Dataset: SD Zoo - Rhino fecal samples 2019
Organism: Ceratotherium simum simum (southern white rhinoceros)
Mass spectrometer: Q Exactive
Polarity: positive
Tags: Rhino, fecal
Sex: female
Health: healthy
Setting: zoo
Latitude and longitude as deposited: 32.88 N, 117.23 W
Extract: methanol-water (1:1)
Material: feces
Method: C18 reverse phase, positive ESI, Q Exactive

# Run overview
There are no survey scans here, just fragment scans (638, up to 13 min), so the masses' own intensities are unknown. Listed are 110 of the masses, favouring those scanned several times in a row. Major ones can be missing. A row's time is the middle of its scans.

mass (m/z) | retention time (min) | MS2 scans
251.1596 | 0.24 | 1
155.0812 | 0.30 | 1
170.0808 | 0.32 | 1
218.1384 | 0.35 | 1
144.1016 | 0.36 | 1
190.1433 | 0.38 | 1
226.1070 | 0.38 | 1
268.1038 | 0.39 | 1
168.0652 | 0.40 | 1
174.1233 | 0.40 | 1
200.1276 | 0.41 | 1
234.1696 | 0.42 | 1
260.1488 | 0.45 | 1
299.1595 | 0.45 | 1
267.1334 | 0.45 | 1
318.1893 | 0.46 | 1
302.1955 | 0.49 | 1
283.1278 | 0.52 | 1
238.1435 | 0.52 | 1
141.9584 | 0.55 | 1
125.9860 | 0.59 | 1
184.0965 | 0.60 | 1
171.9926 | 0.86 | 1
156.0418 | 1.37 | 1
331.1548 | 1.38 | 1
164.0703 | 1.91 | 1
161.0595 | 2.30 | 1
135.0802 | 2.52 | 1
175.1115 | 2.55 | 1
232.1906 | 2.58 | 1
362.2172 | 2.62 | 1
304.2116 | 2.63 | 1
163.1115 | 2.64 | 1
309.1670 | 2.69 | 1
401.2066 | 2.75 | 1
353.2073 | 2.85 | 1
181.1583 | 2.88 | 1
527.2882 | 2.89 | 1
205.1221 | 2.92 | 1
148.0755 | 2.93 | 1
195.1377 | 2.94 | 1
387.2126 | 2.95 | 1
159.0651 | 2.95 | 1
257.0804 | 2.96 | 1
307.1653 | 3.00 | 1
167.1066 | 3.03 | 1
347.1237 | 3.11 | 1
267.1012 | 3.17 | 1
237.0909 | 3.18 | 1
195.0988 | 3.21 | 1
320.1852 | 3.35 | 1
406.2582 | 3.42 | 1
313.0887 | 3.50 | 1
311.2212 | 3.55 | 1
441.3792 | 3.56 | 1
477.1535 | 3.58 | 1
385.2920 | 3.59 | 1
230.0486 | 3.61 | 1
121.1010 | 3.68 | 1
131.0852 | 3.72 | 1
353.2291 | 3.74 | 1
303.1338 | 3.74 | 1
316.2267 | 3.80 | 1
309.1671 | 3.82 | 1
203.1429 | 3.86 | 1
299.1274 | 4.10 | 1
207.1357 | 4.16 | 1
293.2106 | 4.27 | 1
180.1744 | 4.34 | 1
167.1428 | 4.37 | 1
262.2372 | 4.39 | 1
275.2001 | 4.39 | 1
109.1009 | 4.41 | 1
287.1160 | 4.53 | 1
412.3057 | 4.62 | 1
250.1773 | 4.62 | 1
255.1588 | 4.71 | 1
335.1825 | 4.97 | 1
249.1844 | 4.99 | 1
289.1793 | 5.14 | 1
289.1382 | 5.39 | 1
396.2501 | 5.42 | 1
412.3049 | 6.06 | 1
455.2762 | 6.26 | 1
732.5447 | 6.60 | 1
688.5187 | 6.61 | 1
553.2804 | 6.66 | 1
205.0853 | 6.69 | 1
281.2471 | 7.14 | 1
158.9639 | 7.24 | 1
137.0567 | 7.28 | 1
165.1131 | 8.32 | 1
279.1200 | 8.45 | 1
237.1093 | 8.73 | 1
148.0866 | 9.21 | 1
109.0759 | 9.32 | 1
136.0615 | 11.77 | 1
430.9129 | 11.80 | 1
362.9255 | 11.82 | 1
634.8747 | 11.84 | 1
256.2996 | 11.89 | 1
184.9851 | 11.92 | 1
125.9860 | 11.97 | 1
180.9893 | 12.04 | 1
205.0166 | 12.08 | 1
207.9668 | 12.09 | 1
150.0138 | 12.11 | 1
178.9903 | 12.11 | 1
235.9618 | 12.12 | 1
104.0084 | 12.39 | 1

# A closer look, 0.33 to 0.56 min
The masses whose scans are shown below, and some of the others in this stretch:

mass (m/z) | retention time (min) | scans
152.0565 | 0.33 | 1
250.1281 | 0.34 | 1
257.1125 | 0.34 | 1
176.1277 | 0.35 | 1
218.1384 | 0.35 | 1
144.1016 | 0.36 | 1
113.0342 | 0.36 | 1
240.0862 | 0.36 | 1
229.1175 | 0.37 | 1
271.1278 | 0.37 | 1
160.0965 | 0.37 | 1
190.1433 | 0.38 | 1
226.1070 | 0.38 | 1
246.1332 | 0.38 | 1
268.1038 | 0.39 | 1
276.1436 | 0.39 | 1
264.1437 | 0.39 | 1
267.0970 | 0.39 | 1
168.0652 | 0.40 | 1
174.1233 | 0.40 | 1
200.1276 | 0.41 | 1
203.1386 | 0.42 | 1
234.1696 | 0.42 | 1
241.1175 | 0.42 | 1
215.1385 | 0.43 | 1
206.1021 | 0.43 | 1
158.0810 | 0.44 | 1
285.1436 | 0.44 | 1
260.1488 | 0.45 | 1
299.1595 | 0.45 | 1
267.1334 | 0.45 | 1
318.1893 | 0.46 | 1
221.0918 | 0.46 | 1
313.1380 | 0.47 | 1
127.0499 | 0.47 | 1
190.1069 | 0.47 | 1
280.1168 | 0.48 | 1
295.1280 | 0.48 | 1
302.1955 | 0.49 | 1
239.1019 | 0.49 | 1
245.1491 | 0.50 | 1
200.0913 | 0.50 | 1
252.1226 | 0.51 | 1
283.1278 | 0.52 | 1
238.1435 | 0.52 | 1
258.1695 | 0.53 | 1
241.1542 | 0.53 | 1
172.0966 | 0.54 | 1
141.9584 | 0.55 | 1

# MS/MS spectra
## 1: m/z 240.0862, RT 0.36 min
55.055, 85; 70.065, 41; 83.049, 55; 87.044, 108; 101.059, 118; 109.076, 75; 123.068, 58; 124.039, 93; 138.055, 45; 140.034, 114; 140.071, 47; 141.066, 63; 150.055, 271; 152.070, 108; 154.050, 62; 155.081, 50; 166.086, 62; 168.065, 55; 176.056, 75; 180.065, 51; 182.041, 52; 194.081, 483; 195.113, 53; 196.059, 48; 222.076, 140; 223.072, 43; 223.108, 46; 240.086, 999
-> Likely formula C11H13NO5 ([M+H]+, ion C11H14NO5+).
Peak assignments: 240.086 precursor | 222.076 C11H12NO4+ | 194.081 C10H12NO3+ | 180.065 C9H10NO3+ | 168.065 C8H10NO3+ | 166.086 C9H12NO2+ | 154.050 C7H8NO3+ | 152.070 C8H10NO2+ | 150.055 C8H8NO2+ | 140.071 C7H10NO2+ | 140.034 C6H6NO3+ | 138.055 C7H8NO2+ | 124.039 C6H6NO2+ | 123.068 C7H9NO+• | 101.059 C5H9O2+ | 87.044 C4H7O2+ | 83.049 C5H7O+ | 70.065 C4H8N+ | 55.055 C4H7+

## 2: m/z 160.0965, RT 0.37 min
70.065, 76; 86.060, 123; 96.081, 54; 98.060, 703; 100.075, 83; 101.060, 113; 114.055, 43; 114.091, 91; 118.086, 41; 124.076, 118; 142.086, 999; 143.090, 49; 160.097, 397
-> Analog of N-methyldeoxynojirimycin (CN1CC(O)C(O)C(O)C1CO); mass difference -18.0106, -H2O. Ion formula C7H14NO3+. The link is tentative.
Peak assignments: 160.097 precursor | 142.086 C7H12NO2+ | 124.076 C7H10NO+ | 114.091 C6H12NO+ | 100.075 C5H10NO+ | 98.060 C5H8NO+ | 96.081 C6H10N+ | 86.060 C4H8NO+ | 70.065 C4H8N+

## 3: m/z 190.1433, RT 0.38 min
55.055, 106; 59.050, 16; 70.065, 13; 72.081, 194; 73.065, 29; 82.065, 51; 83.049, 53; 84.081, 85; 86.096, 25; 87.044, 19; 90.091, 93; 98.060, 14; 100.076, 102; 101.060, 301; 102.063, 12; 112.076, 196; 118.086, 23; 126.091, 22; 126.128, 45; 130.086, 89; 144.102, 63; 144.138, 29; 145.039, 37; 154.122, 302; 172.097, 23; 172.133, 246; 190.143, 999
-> Likely formula C9H19NO3 ([M+H]+, ion C9H20NO3+).
Peak assignments: 190.143 precursor | 172.133 C9H18NO2+ | 154.122 C9H16NO+ | 144.138 C8H18NO+ | 144.102 C7H14NO2+ | 130.086 C6H12NO2+ | 126.128 C8H16N+ | 126.091 C7H12NO+ | 118.086 C5H12NO2+ | 112.076 C6H10NO+ | 101.060 C5H9O2+ | 100.076 C5H10NO+ | 98.060 C5H8NO+ | 90.091 C4H12NO+ | 87.044 C4H7O2+ | 86.096 C5H12N+ | 84.081 C5H10N+ | 83.049 C5H7O+ | 82.065 C5H8N+ | 73.065 C4H9O+ | 72.081 C4H10N+ | 70.065 C4H8N+ | 59.050 C3H7O+ | 55.055 C4H7+
Chance of each structure for C9H19NO3 [M+H]+: 0.08 CC(O)C(C)NCCCCC(=O)O (in silico) | 0.07 5-(4-hydroxybutylamino)pentanoic acid, O=C(O)CCCCNCCCCO | 0.85 none of these

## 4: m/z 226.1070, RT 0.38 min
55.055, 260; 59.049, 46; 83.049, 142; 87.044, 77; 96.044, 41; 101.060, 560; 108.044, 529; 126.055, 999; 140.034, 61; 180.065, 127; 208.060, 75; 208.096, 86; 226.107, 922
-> Likely formula C11H15NO4 ([M+H]+, ion C11H16NO4+).
Peak assignments: 226.107 precursor | 208.096 C11H14NO3+ | 180.065 C9H10NO3+ | 140.034 C6H6NO3+ | 126.055 C6H8NO2+ | 108.044 C6H6NO+ | 101.060 C5H9O2+ | 96.044 C5H6NO+ | 87.044 C4H7O2+ | 83.049 C5H7O+ | 59.049 C3H7O+ | 55.055 C4H7+
Chance of each structure for C11H15NO4 [M+H]+: 0.23 5-(3-hydroxy-2-methyl-4-oxo-1-pyridinyl)pentanoic acid, Cc1c(O)c(=O)ccn1CCCCC(=O)O | 0.77 none of these

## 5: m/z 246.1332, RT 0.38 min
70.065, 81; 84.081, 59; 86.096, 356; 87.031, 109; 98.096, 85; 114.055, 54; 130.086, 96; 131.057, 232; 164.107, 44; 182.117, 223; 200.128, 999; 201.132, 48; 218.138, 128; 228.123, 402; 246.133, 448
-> Ion formula C11H20NO5+; adduct and structure open. Class: Carboxylic acids and derivatives.
Peak assignments: 246.133 precursor | 228.123 C11H18NO4+ | 218.138 C10H20NO4+ | 200.128 C10H18NO3+ | 182.117 C10H16NO2+ | 164.107 C10H14NO+ | 130.086 C6H12NO2+ | 114.055 C5H8NO2+ | 98.096 C6H12N+ | 86.096 C5H12N+ | 84.081 C5H10N+ | 70.065 C4H8N+

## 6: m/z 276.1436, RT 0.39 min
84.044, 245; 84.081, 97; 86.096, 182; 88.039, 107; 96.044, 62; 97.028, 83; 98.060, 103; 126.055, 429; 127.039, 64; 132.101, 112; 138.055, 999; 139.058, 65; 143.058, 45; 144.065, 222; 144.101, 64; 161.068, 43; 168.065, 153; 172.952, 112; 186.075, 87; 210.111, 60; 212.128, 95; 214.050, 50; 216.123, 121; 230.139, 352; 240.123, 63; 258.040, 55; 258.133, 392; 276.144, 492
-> Ion formula C12H22NO6+; adduct and structure open. Class: Carboxylic acids and derivatives.
Peak assignments: 276.144 precursor | 258.133 C12H20NO5+ | 240.123 C12H18NO4+ | 230.139 C11H20NO4+ | 216.123 C10H18NO4+ | 212.128 C11H18NO3+ | 210.111 C11H16NO3+ | 186.075 C8H12NO4+ | 144.101 C7H14NO2+ | 144.065 C6H10NO3+ | 138.055 C7H8NO2+ | 132.101 C6H14NO2+ | 127.039 C6H7O3+ | 126.055 C6H8NO2+ | 98.060 C5H8NO+ | 97.028 C5H5O2+ | 96.044 C5H6NO+ | 88.039 C3H6NO2+ | 86.096 C5H12N+ | 84.081 C5H10N+ | 84.044 C4H6NO+
Chance of each structure for C12H23NO7 [M+H-H2O]+: 0.25 CC(C)CC(NC(C=O)C(O)C(O)C(O)CO)C(=O)O | 0.06 CC(C)CC(NCC(=O)C(O)C(O)C(O)CO)C(=O)O | 0.69 none of these

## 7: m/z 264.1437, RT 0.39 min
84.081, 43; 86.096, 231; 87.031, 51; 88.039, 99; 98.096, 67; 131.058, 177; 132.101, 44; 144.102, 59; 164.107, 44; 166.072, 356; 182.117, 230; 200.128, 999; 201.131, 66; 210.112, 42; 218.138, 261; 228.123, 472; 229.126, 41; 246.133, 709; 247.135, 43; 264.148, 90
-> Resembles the [M+H]+ spectrum of a known compound (CC(C)CC(NC(C=O)C(O)C(O)C(O)CO)C(=O)O, m/z 294.1547); the precursor differs by -CH2O. Ion C11H22NO6+, neutral C11H21NO6. The formula is firmer than the structure.
Peak assignments: 246.133 C11H20NO5+ | 228.123 C11H18NO4+ | 218.138 C10H20NO4+ | 210.112 C11H16NO3+ | 200.128 C10H18NO3+ | 182.117 C10H16NO2+ | 164.107 C10H14NO+ | 144.102 C7H14NO2+ | 132.101 C6H14NO2+ | 98.096 C6H12N+ | 88.039 C3H6NO2+ | 86.096 C5H12N+

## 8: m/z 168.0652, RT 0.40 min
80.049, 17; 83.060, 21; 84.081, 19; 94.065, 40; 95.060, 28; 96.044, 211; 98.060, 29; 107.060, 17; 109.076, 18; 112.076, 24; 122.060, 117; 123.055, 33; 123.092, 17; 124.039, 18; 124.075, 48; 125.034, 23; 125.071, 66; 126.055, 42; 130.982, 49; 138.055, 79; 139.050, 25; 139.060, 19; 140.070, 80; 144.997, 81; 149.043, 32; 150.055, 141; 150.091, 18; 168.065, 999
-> Ion formula C8H10NO3+; adduct and structure open.
Peak assignments: 168.065 precursor | 150.055 C8H8NO2+ | 140.070 C7H10NO2+ | 138.055 C7H8NO2+ | 126.055 C6H8NO2+ | 124.075 C7H10NO+ | 124.039 C6H6NO2+ | 122.060 C7H8NO+ | 112.076 C6H10NO+ | 98.060 C5H8NO+ | 96.044 C5H6NO+ | 94.065 C6H8N+ | 84.081 C5H10N+ | 80.049 C5H6N+

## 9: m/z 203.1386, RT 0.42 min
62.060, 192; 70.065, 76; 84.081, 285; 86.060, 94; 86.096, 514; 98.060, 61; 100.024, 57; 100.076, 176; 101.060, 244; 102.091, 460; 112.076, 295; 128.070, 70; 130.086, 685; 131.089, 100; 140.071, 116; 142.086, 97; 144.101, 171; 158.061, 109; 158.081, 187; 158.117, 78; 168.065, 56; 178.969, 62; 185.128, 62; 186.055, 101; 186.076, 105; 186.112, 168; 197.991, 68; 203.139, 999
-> Ion formula C9H19N2O3+; adduct and structure open.
Peak assignments: 203.139 precursor | 186.112 C9H16NO3+ | 185.128 C9H17N2O2+ | 158.117 C8H16NO2+ | 158.081 C7H12NO3+ | 144.101 C7H14NO2+ | 142.086 C7H12NO2+ | 140.071 C7H10NO2+ | 130.086 C6H12NO2+ | 128.070 C6H10NO2+ | 112.076 C6H10NO+ | 102.091 C5H12NO+ | 101.060 C5H9O2+ | 100.076 C5H10NO+ | 98.060 C5H8NO+ | 86.096 C5H12N+ | 86.060 C4H8NO+ | 84.081 C5H10N+ | 70.065 C4H8N+ | 62.060 C2H8NO+

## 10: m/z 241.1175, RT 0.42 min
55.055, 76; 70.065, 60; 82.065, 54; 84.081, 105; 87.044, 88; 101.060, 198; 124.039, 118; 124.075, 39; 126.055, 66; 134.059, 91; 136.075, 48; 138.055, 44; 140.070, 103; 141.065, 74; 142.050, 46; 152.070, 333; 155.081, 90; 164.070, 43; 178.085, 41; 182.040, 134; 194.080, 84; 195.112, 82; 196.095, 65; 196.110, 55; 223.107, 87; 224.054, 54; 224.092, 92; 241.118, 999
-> Ion formula C11H17N2O4+; adduct and structure open.
Peak assignments: 241.118 precursor | 224.092 C11H14NO4+ | 223.107 C11H15N2O3+ | 195.112 C10H15N2O2+ | 194.080 C10H12NO3+ | 178.085 C10H12NO2+ | 164.070 C9H10NO2+ | 155.081 C7H11N2O2+ | 152.070 C8H10NO2+ | 142.050 C6H8NO3+ | 141.065 C6H9N2O2+ | 140.070 C7H10NO2+ | 138.055 C7H8NO2+ | 136.075 C8H10NO+ | 134.059 C8H8NO+ | 126.055 C6H8NO2+ | 124.075 C7H10NO+ | 124.039 C6H6NO2+ | 101.060 C5H9O2+ | 87.044 C4H7O2+ | 84.081 C5H10N+ | 82.065 C5H8N+ | 70.065 C4H8N+ | 55.055 C4H7+

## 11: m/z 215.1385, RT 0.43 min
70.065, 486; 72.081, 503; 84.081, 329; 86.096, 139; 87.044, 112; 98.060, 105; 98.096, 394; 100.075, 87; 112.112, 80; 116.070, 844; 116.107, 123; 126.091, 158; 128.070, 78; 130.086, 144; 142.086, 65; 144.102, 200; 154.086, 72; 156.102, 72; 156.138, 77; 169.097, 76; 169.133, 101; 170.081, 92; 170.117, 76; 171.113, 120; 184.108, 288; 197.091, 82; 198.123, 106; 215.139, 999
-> Likely formula C10H18N2O3 ([M+H]+, ion C10H19N2O3+).
Peak assignments: 215.139 precursor | 171.113 C8H15N2O2+ | 170.117 C9H16NO2+ | 170.081 C8H12NO3+ | 169.133 C9H17N2O+ | 169.097 C8H13N2O2+ | 156.138 C9H18NO+ | 156.102 C8H14NO2+ | 154.086 C8H12NO2+ | 144.102 C7H14NO2+ | 142.086 C7H12NO2+ | 130.086 C6H12NO2+ | 128.070 C6H10NO2+ | 126.091 C7H12NO+ | 116.107 C6H14NO+ | 116.070 C5H10NO2+ | 112.112 C7H14N+ | 100.075 C5H10NO+ | 98.096 C6H12N+ | 98.060 C5H8NO+ | 87.044 C4H7O2+ | 86.096 C5H12N+ | 84.081 C5H10N+ | 72.081 C4H10N+ | 70.065 C4H8N+

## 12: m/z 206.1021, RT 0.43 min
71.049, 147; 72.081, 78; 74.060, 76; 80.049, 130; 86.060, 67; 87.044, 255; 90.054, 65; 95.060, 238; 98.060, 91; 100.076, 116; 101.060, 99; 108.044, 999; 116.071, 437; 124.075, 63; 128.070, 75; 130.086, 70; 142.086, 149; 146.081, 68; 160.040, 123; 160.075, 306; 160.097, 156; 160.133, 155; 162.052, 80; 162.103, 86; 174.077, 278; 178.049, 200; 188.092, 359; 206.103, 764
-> Likely formula C8H15NO5 ([M+H]+, ion C8H16NO5+).
Peak assignments: 206.103 precursor | 188.092 C8H14NO4+ | 160.097 C7H14NO3+ | 146.081 C6H12NO3+ | 142.086 C7H12NO2+ | 130.086 C6H12NO2+ | 128.070 C6H10NO2+ | 124.075 C7H10NO+ | 116.071 C5H10NO2+ | 108.044 C6H6NO+ | 101.060 C5H9O2+ | 100.076 C5H10NO+ | 98.060 C5H8NO+ | 90.054 C3H8NO2+ | 87.044 C4H7O2+ | 86.060 C4H8NO+ | 80.049 C5H6N+ | 74.060 C3H8NO+ | 72.081 C4H10N+ | 71.049 C4H7O+

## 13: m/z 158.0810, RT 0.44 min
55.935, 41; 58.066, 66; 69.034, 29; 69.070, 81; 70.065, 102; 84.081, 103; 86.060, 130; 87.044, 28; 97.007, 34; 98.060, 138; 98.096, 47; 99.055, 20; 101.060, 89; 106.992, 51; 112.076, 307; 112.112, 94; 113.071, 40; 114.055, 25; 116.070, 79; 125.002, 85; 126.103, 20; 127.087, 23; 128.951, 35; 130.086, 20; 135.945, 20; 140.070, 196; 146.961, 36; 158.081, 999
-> Ion formula C7H12NO3+; adduct and structure open.
Peak assignments: 158.081 precursor | 140.070 C7H10NO2+ | 130.086 C6H12NO2+ | 116.070 C5H10NO2+ | 114.055 C5H8NO2+ | 112.076 C6H10NO+ | 101.060 C5H9O2+ | 98.060 C5H8NO+ | 87.044 C4H7O2+ | 86.060 C4H8NO+ | 84.081 C5H10N+ | 70.065 C4H8N+ | 69.070 C5H9+ | 69.034 C4H5O+ | 58.066 C3H8N+

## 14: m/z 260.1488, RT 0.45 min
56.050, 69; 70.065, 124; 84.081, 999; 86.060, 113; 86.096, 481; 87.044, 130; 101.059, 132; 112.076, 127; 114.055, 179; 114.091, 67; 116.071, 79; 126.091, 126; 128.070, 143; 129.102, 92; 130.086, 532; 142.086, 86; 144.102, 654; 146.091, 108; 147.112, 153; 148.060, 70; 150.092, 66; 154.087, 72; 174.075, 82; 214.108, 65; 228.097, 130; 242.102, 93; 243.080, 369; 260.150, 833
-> Likely formula C12H21NO5 ([M+H]+, ion C12H22NO5+). Class: Carboxylic acids and derivatives.
Peak assignments: 260.150 precursor | 214.108 C10H16NO4+ | 174.075 C7H12NO4+ | 154.087 C8H12NO2+ | 150.092 C9H12NO+ | 148.060 C5H10NO4+ | 144.102 C7H14NO2+ | 142.086 C7H12NO2+ | 130.086 C6H12NO2+ | 128.070 C6H10NO2+ | 126.091 C7H12NO+ | 116.071 C5H10NO2+ | 114.091 C6H12NO+ | 114.055 C5H8NO2+ | 112.076 C6H10NO+ | 101.059 C5H9O2+ | 87.044 C4H7O2+ | 86.096 C5H12N+ | 86.060 C4H8NO+ | 84.081 C5H10N+ | 70.065 C4H8N+ | 56.050 C3H6N+

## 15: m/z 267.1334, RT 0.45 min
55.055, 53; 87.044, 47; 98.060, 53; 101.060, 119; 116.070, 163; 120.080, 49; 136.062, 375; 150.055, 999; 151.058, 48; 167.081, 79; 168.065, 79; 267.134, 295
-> Ion formula C13H19N2O4+; adduct and structure open. This ion alone may not settle the call.
Peak assignments: 267.134 precursor | 168.065 C8H10NO3+ | 167.081 C8H11N2O2+ | 150.055 C8H8NO2+ | 120.080 C8H10N+ | 116.070 C5H10NO2+ | 101.060 C5H9O2+ | 98.060 C5H8NO+ | 87.044 C4H7O2+ | 55.055 C4H7+

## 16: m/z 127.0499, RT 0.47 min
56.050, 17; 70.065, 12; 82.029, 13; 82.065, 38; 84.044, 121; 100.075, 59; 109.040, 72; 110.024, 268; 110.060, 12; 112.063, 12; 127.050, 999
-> [M+H]+ of C5H6N2O2. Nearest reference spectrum Thymine, Cc1cnc(O)nc1O; the fit is partial, so an isomer is as likely. Compound class: Organoheterocyclic compounds > Diazines.
Peak assignments: 127.050 precursor | 110.024 C5H4NO2+ | 109.040 C5H5N2O+ | 84.044 C4H6NO+ | 82.029 C4H4NO+ | 56.050 C3H6N+

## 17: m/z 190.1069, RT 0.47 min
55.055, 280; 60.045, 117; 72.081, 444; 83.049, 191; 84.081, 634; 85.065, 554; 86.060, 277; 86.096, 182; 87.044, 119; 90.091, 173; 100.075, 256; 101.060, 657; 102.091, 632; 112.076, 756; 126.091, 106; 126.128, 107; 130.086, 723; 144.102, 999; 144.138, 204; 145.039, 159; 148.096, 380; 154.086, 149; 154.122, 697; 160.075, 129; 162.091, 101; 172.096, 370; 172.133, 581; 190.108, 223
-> Ion formula C8H16NO4+; adduct and structure open. Class: Carboxylic acids and derivatives.
Peak assignments: 190.108 precursor | 172.096 C8H14NO3+ | 154.086 C8H12NO2+ | 148.096 C6H14NO3+ | 144.102 C7H14NO2+ | 130.086 C6H12NO2+ | 126.091 C7H12NO+ | 112.076 C6H10NO+ | 102.091 C5H12NO+ | 101.060 C5H9O2+ | 100.075 C5H10NO+ | 90.091 C4H12NO+ | 87.044 C4H7O2+ | 86.096 C5H12N+ | 86.060 C4H8NO+ | 85.065 C5H9O+ | 84.081 C5H10N+ | 83.049 C5H7O+ | 72.081 C4H10N+ | 60.045 C2H6NO+ | 55.055 C4H7+

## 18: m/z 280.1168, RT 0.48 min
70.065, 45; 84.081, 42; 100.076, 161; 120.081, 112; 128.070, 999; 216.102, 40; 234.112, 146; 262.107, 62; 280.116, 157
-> Ion formula C14H18NO5+; adduct and structure open.
Peak assignments: 280.116 precursor | 262.107 C14H16NO4+ | 234.112 C13H16NO3+ | 216.102 C13H14NO2+ | 128.070 C6H10NO2+ | 120.081 C8H10N+ | 100.076 C5H10NO+ | 84.081 C5H10N+ | 70.065 C4H8N+

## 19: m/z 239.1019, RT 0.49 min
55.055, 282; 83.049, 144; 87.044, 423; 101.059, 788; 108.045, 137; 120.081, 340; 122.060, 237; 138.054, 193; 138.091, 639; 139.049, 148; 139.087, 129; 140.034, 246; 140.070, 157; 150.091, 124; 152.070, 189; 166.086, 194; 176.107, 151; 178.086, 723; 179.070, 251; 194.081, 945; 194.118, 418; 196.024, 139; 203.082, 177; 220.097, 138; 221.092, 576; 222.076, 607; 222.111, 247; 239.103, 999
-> Ion formula C11H15N2O4+; adduct and structure open.
Peak assignments: 239.103 precursor | 222.076 C11H12NO4+ | 221.092 C11H13N2O3+ | 203.082 C11H11N2O2+ | 194.081 C10H12NO3+ | 179.070 C10H11O3+ | 178.086 C10H12NO2+ | 166.086 C9H12NO2+ | 152.070 C8H10NO2+ | 150.091 C9H12NO+ | 140.070 C7H10NO2+ | 140.034 C6H6NO3+ | 139.087 C7H11N2O+ | 139.049 C6H7N2O2+ | 138.091 C8H12NO+ | 138.054 C7H8NO2+ | 122.060 C7H8NO+ | 120.081 C8H10N+ | 108.045 C6H6NO+ | 101.059 C5H9O2+ | 87.044 C4H7O2+ | 83.049 C5H7O+ | 55.055 C4H7+

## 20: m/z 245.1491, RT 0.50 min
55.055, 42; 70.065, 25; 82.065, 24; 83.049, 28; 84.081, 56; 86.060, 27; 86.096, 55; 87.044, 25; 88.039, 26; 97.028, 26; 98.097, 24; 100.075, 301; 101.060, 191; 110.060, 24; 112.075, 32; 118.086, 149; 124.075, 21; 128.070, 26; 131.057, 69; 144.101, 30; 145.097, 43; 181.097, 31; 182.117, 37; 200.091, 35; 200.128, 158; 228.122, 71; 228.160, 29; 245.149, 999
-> Ion formula C11H21N2O4+; adduct and structure open. Class: Carboxylic acids and derivatives.
Peak assignments: 245.149 precursor | 228.122 C11H18NO4+ | 200.128 C10H18NO3+ | 200.091 C9H14NO4+ | 182.117 C10H16NO2+ | 181.097 C9H13N2O2+ | 145.097 C6H13N2O2+ | 144.101 C7H14NO2+ | 128.070 C6H10NO2+ | 124.075 C7H10NO+ | 118.086 C5H12NO2+ | 112.075 C6H10NO+ | 110.060 C6H8NO+ | 101.060 C5H9O2+ | 100.075 C5H10NO+ | 98.097 C6H12N+ | 97.028 C5H5O2+ | 88.039 C3H6NO2+ | 87.044 C4H7O2+ | 86.096 C5H12N+ | 86.060 C4H8NO+ | 84.081 C5H10N+ | 83.049 C5H7O+ | 82.065 C5H8N+ | 70.065 C4H8N+ | 55.055 C4H7+

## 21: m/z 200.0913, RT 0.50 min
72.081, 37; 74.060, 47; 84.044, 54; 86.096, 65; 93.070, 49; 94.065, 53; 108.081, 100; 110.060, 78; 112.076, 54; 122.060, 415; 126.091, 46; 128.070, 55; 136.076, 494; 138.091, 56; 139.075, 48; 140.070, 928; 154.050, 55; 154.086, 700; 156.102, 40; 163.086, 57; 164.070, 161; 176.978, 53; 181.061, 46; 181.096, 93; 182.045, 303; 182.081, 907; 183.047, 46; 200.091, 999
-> Ion formula C9H14NO4+; adduct and structure open.
Peak assignments: 200.091 precursor | 182.081 C9H12NO3+ | 164.070 C9H10NO2+ | 156.102 C8H14NO2+ | 154.086 C8H12NO2+ | 154.050 C7H8NO3+ | 140.070 C7H10NO2+ | 139.075 C8H11O2+ | 138.091 C8H12NO+ | 136.076 C8H10NO+ | 128.070 C6H10NO2+ | 126.091 C7H12NO+ | 122.060 C7H8NO+ | 112.076 C6H10NO+ | 110.060 C6H8NO+ | 108.081 C7H10N+ | 94.065 C6H8N+ | 93.070 C7H9+ | 86.096 C5H12N+ | 84.044 C4H6NO+ | 74.060 C3H8NO+ | 72.081 C4H10N+

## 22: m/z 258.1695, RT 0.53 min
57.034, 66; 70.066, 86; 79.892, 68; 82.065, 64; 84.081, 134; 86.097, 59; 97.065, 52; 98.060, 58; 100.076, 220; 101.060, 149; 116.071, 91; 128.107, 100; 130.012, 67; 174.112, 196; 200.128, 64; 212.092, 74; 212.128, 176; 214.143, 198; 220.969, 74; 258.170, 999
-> Ion formula C13H24NO4+; adduct and structure open.
Peak assignments: 258.170 precursor | 214.143 C11H20NO3+ | 212.128 C11H18NO3+ | 200.128 C10H18NO3+ | 174.112 C8H16NO3+ | 128.107 C7H14NO+ | 116.071 C5H10NO2+ | 101.060 C5H9O2+ | 100.076 C5H10NO+ | 98.060 C5H8NO+ | 97.065 C6H9O+ | 86.097 C5H12N+ | 84.081 C5H10N+ | 82.065 C5H8N+ | 70.066 C4H8N+ | 57.034 C3H5O+

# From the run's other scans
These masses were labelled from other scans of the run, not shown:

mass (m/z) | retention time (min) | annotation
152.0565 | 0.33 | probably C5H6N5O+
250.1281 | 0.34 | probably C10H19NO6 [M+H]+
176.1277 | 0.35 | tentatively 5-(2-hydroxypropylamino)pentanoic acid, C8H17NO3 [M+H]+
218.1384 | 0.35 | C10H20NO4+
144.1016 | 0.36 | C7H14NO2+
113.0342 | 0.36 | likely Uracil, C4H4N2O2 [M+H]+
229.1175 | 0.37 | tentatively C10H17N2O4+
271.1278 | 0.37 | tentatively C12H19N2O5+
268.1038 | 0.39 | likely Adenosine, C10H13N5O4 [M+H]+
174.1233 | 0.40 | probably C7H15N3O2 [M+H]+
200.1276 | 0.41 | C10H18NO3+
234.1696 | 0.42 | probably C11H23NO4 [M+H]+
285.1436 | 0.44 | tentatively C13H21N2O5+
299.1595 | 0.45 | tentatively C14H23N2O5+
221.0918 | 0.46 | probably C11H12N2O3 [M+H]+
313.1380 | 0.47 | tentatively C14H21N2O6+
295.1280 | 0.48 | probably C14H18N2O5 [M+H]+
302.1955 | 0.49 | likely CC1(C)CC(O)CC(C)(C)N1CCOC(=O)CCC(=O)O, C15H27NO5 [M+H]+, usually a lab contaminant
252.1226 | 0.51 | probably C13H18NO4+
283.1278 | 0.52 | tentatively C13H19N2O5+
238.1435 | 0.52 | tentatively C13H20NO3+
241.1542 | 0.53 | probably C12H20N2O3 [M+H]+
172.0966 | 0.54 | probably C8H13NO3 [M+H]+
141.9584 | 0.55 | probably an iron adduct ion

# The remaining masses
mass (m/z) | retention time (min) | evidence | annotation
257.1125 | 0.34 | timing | probably [M+NH4]+ of the molecule that gives 240.0862 (C11H13NO5)
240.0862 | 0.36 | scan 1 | probably C11H13NO5 [M+H]+
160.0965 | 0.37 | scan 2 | C7H14NO3+
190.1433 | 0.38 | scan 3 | probably C9H19NO3 [M+H]+
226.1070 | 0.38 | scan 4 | probably C11H15NO4 [M+H]+
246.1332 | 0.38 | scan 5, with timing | probably [M+H-H2O]+ of the molecule that gives 264.1437 (C11H21NO6)
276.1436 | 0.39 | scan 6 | C12H22NO6+
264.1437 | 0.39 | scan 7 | probably C11H21NO6 [M+H]+
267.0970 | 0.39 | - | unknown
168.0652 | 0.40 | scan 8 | C8H10NO3+
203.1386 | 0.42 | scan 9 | C9H19N2O3+
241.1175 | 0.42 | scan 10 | C11H17N2O4+
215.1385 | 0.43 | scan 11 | probably C10H18N2O3 [M+H]+
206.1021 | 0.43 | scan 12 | probably C8H15NO5 [M+H]+
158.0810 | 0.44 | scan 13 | C7H12NO3+
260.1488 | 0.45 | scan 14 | probably C12H21NO5 [M+H]+
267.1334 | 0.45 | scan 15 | probably C13H19N2O4+
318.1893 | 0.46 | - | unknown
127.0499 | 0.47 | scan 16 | tentatively Thymine or an isomer, C5H6N2O2 [M+H]+
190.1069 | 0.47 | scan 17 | C8H16NO4+
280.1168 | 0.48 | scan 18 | C14H18NO5+
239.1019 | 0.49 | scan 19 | C11H15N2O4+
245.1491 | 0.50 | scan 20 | C11H21N2O4+
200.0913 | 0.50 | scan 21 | C9H14NO4+
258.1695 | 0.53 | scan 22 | C13H24NO4+

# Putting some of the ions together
- At 0.36 min, 2 masses probably come from one molecule, C11H13NO5: 240.0862 [M+H]+ and 257.1125 [M+NH4]+.
- At 0.39 min, 2 masses probably come from one molecule, C11H21NO6: 264.1437 [M+H]+ and 246.1332 [M+H-H2O]+.